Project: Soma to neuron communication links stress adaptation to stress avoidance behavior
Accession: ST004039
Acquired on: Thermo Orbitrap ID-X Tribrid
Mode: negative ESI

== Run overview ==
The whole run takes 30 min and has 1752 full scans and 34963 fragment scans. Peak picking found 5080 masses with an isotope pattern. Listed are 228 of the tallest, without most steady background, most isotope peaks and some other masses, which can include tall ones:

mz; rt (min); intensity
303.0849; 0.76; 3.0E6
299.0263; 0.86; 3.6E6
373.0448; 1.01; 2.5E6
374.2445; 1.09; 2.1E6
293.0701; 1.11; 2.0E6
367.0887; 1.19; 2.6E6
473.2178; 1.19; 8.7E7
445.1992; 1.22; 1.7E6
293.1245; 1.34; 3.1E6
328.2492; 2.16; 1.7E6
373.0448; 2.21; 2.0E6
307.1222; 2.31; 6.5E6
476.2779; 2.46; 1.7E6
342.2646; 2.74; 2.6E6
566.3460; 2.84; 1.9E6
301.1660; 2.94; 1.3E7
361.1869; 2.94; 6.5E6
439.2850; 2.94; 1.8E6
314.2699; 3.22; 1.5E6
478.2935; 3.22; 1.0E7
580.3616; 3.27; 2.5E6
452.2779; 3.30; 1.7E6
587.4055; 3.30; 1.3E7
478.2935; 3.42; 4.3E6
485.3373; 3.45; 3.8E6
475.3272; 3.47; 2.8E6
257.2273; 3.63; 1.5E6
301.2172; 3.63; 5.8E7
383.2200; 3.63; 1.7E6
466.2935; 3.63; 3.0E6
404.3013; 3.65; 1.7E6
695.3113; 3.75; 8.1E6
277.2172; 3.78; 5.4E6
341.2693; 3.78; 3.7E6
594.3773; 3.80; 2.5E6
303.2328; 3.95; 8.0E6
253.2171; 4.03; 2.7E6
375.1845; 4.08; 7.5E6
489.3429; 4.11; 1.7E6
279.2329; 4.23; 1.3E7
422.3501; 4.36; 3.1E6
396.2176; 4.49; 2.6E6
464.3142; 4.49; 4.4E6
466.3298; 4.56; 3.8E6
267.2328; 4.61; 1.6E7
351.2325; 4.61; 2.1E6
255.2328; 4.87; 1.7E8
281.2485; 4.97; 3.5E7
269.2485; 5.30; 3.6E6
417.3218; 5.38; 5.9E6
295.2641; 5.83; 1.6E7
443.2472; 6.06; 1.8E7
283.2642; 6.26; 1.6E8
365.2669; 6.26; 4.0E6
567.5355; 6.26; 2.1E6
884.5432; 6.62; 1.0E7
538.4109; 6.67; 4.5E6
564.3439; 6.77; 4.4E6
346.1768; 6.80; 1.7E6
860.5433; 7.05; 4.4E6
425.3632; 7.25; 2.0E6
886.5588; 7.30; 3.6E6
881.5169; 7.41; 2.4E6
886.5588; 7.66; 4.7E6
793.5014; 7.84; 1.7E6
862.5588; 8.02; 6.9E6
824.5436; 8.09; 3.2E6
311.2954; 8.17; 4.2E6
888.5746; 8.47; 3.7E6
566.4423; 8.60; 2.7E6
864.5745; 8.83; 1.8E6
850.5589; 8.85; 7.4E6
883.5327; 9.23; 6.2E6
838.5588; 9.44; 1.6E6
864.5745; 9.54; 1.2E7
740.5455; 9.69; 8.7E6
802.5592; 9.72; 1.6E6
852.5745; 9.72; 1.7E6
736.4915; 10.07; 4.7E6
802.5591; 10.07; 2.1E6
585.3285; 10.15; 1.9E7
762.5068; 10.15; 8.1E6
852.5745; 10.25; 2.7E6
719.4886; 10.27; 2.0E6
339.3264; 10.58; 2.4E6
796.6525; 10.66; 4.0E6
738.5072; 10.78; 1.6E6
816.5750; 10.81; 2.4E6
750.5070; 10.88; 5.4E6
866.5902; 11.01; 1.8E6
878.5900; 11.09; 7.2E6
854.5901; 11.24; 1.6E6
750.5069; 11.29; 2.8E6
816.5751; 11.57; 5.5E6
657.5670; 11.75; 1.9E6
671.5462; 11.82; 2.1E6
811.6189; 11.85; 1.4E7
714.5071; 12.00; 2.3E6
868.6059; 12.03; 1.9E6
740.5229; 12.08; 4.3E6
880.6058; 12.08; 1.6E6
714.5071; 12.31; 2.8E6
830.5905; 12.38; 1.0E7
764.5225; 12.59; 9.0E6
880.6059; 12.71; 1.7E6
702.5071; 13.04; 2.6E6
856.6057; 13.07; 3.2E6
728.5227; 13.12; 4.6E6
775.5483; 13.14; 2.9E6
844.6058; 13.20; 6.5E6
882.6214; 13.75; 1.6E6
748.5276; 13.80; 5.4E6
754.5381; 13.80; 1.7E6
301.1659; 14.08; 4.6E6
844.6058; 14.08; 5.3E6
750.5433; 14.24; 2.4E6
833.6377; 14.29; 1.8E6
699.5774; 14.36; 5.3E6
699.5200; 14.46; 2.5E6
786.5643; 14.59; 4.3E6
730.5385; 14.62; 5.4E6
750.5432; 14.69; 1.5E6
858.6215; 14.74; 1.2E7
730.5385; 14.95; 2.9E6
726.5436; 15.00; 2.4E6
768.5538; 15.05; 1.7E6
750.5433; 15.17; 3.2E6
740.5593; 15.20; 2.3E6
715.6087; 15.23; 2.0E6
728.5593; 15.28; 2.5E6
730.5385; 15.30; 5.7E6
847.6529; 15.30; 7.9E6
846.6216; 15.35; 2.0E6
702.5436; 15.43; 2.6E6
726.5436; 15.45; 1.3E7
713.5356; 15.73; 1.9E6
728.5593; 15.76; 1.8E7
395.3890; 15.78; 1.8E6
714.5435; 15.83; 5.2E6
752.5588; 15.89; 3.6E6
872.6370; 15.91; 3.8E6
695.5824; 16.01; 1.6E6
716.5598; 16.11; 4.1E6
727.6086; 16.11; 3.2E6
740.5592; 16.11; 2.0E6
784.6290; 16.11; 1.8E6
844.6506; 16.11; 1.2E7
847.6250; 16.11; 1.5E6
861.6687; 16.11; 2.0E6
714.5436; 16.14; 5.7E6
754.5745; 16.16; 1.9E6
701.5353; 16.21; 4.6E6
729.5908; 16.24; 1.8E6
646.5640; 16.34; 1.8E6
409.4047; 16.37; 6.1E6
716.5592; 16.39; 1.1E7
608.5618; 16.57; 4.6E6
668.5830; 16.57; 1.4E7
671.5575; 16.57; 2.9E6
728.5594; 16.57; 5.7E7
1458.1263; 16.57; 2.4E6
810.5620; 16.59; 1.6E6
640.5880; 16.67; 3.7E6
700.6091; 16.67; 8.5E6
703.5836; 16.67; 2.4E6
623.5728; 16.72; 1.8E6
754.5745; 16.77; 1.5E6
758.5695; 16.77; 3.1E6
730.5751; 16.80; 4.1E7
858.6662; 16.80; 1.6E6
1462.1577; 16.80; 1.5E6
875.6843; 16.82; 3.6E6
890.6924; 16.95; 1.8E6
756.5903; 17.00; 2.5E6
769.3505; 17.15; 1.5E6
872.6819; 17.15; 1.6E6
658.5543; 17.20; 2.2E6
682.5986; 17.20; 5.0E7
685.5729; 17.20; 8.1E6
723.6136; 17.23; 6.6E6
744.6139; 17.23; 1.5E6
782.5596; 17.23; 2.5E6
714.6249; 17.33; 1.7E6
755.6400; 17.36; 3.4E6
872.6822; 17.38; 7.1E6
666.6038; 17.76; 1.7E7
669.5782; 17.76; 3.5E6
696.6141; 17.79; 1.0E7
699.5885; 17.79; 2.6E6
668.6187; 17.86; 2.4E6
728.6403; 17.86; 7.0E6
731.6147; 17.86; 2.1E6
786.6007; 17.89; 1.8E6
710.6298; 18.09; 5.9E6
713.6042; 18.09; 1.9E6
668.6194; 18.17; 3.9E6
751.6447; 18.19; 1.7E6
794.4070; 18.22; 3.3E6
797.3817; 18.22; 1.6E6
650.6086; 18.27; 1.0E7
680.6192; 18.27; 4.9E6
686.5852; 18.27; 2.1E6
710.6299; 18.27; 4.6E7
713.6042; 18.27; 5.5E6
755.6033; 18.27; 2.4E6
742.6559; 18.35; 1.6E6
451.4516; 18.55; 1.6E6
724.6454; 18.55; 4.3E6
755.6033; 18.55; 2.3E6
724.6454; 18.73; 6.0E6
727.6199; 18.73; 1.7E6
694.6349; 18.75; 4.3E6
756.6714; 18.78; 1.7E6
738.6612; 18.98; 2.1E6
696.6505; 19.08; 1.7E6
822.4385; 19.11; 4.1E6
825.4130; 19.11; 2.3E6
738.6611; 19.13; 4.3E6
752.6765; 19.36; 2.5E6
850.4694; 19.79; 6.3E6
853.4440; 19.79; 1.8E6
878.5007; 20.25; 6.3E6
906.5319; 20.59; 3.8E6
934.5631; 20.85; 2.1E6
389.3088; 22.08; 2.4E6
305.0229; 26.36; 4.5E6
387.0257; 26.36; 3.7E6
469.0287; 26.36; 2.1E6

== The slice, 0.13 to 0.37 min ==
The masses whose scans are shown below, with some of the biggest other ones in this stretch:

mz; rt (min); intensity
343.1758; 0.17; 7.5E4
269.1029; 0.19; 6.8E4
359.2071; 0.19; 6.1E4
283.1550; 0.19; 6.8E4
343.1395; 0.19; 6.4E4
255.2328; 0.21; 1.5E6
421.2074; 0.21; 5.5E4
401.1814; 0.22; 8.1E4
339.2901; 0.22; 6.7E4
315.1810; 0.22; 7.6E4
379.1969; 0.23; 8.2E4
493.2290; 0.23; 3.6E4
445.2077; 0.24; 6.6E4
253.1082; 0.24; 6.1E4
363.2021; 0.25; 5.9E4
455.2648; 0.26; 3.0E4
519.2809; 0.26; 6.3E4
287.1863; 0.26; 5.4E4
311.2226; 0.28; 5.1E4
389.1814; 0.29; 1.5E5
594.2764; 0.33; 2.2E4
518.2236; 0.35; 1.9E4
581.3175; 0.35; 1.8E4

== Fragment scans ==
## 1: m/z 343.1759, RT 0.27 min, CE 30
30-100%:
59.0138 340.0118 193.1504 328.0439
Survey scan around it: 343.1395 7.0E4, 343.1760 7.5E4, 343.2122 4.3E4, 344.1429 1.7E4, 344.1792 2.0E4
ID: Best ion formula, uncertain: C17H27O7-. Much of the strong signal is not assigned to this ion. The spectrum may be mixed.

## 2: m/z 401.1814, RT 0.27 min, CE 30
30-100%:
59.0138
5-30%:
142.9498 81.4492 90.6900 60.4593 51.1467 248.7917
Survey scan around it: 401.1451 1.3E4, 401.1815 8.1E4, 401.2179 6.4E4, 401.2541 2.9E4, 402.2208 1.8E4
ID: The ion is C19H29O9-. This scan alone may not settle the call. Much of the strong signal is not assigned to this ion. The spectrum may be mixed.

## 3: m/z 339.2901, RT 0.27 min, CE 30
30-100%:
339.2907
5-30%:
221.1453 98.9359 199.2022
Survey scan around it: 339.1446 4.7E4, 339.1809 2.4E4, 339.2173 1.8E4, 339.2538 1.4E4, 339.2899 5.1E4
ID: Best ion formula, uncertain: C21H39O3-. This scan alone may not settle the call. The spectrum may be mixed.

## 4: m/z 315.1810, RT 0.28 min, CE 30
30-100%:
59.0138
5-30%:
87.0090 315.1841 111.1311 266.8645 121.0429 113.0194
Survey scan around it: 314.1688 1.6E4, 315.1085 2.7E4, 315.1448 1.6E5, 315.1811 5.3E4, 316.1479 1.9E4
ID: Best ion formula, uncertain: C16H27O6-. The spectrum may be mixed.
Peak assignments:
  59.0138 = C2H3O2-
  87.0090 = C3H3O3-
  315.1841 = C16H27O6- (precursor)

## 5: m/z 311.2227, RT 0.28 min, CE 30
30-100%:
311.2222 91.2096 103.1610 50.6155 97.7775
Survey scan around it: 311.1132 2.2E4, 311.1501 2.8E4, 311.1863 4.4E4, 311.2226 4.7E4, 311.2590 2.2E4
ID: Best ion formula, uncertain: C18H31O4-. This scan alone may not settle the call. The spectrum may be mixed.

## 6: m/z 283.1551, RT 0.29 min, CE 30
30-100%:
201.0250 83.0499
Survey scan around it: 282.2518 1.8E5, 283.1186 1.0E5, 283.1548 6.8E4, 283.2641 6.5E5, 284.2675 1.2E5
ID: The ion is C15H23O5-. This scan alone may not settle the call. The spectrum may be mixed.

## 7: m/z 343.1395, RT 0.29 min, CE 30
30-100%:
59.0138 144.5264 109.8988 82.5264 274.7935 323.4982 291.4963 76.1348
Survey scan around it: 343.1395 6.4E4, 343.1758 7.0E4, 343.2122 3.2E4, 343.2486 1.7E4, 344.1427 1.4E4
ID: Best ion formula, uncertain: C16H23O8-. Much of the strong signal is not assigned to this ion. The spectrum may be mixed.

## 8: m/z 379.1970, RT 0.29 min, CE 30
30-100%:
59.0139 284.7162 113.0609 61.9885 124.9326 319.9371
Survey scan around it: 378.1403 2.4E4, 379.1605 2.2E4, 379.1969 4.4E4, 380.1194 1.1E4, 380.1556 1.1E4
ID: Best ion formula, uncertain: C17H31O9-. This scan alone may not settle the call. Much of the strong signal is not assigned to this ion. The spectrum may be mixed.

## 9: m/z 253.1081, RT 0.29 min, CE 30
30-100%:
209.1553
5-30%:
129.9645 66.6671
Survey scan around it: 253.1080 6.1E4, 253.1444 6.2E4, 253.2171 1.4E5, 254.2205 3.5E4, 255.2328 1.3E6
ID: Best ion formula, uncertain: C13H17O5-. This ion alone may not settle the call. The spectrum may be mixed.

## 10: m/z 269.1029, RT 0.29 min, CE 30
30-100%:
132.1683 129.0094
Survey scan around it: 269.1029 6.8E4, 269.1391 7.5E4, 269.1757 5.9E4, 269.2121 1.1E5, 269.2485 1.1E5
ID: Best ion formula, uncertain: C13H17O6-. This scan alone may not settle the call. The spectrum may be mixed.

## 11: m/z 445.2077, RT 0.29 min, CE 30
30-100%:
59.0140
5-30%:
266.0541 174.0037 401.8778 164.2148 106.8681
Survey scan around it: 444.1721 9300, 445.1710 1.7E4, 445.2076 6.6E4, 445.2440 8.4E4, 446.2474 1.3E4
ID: Best ion formula, uncertain: C21H33O10-. This scan alone may not settle the call. Much of the strong signal is not assigned to this ion. The spectrum may be mixed.

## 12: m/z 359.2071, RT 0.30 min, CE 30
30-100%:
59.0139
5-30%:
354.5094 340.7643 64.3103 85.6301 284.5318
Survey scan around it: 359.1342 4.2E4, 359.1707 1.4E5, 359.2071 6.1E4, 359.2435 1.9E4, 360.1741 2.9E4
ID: The ion is C18H31O7-. This scan alone may not settle the call. The spectrum may be mixed.
Peak assignments:
  59.0139 = C2H3O2-

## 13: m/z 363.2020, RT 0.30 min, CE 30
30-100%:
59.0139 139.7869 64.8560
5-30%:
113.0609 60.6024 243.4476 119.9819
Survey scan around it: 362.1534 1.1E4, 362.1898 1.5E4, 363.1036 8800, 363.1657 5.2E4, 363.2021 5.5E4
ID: Best ion formula, uncertain: C17H31O8-. Much of the strong signal is not assigned to this ion. The spectrum may be mixed.

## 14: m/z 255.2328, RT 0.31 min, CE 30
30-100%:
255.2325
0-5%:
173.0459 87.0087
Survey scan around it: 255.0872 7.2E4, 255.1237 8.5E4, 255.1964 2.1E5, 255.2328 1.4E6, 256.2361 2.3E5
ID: Best ion formula, uncertain: C16H31O2-. This scan alone may not settle the call.

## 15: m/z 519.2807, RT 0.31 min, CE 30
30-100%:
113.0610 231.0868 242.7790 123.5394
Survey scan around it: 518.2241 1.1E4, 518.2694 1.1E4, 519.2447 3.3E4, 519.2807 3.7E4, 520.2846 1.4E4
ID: Best ion formula, uncertain: C25H43O11-. This ion alone may not settle the call. The spectrum may be mixed.
Peak assignments:
  113.0610 = C6H9O2-
  231.0868 = C10H15O6-

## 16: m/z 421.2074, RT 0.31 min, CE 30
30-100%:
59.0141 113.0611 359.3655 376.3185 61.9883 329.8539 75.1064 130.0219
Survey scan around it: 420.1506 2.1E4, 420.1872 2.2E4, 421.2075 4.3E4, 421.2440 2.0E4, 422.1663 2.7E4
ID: Best ion formula, uncertain: C19H33O10-. Much of the strong signal is not assigned to this ion. The spectrum may be mixed.

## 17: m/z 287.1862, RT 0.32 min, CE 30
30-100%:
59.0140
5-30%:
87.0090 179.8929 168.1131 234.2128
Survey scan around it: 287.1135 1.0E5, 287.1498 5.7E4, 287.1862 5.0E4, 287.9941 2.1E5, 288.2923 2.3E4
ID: C15H27O5-; most likely C15H28O5 as [M-H]-. No structure assigned. The spectrum may be mixed.
Peak assignments:
  59.0140 = C2H3O2-
  87.0090 = C3H3O3-

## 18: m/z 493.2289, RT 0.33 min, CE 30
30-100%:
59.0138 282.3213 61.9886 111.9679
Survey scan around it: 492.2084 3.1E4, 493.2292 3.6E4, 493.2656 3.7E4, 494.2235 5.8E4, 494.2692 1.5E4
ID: The ion is C22H37O12-. This ion alone may not settle the call. Much of the strong signal is not assigned to this ion. The spectrum may be mixed.

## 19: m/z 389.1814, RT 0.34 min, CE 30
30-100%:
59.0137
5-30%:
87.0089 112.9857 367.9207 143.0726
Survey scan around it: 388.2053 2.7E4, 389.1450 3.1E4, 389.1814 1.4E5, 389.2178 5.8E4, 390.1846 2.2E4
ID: Best ion formula, uncertain: C18H29O9-.
Peak assignments:
  59.0137 = C2H3O2-
  87.0089 = C3H3O3-

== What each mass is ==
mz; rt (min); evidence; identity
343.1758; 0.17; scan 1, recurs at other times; tentatively C17H27O7- (the spectrum may be mixed) (perhaps background, or a peak's tail)
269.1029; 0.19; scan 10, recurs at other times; tentatively C13H17O6- (the spectrum may be mixed) (perhaps background, or a peak's tail)
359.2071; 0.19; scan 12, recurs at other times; probably C18H31O7- (the spectrum may be mixed) (perhaps background, or a peak's tail)
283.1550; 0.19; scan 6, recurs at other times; probably C15H23O5- (the spectrum may be mixed) (perhaps background, or a peak's tail)
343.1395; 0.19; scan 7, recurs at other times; tentatively C16H23O8- (the spectrum may be mixed) (perhaps background, or a peak's tail)
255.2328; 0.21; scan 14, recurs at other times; tentatively C16H31O2- (perhaps background, or a peak's tail)
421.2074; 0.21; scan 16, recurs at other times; tentatively C19H33O10- (the spectrum may be mixed) (perhaps background, or a peak's tail)
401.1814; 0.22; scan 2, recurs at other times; probably C19H29O9- (the spectrum may be mixed) (perhaps background, or a peak's tail)
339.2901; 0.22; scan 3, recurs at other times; tentatively C21H39O3- (the spectrum may be mixed) (perhaps background, or a peak's tail)
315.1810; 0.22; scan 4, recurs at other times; tentatively C16H27O6- (the spectrum may be mixed) (perhaps background, or a peak's tail)
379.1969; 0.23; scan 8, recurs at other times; tentatively C17H31O9- (the spectrum may be mixed) (perhaps background, or a peak's tail)
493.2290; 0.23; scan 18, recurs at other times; probably C22H37O12- (the spectrum may be mixed) (perhaps background, or a peak's tail)
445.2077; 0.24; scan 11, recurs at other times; tentatively C21H33O10- (the spectrum may be mixed) (perhaps background, or a peak's tail)
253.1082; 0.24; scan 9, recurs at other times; tentatively C13H17O5- (the spectrum may be mixed) (perhaps background, or a peak's tail)
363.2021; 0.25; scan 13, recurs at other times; tentatively C17H31O8- (the spectrum may be mixed) (perhaps background, or a peak's tail)
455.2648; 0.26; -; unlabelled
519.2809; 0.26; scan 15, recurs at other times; tentatively C25H43O11- (the spectrum may be mixed) (perhaps background, or a peak's tail)
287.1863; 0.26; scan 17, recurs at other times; probably C15H28O5 [M-H]- (the spectrum may be mixed) (perhaps background, or a peak's tail)
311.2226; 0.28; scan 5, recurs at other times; tentatively C18H31O4- (the spectrum may be mixed) (perhaps background, or a peak's tail)
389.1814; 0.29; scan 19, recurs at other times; tentatively C18H29O9- (perhaps background, or a peak's tail)
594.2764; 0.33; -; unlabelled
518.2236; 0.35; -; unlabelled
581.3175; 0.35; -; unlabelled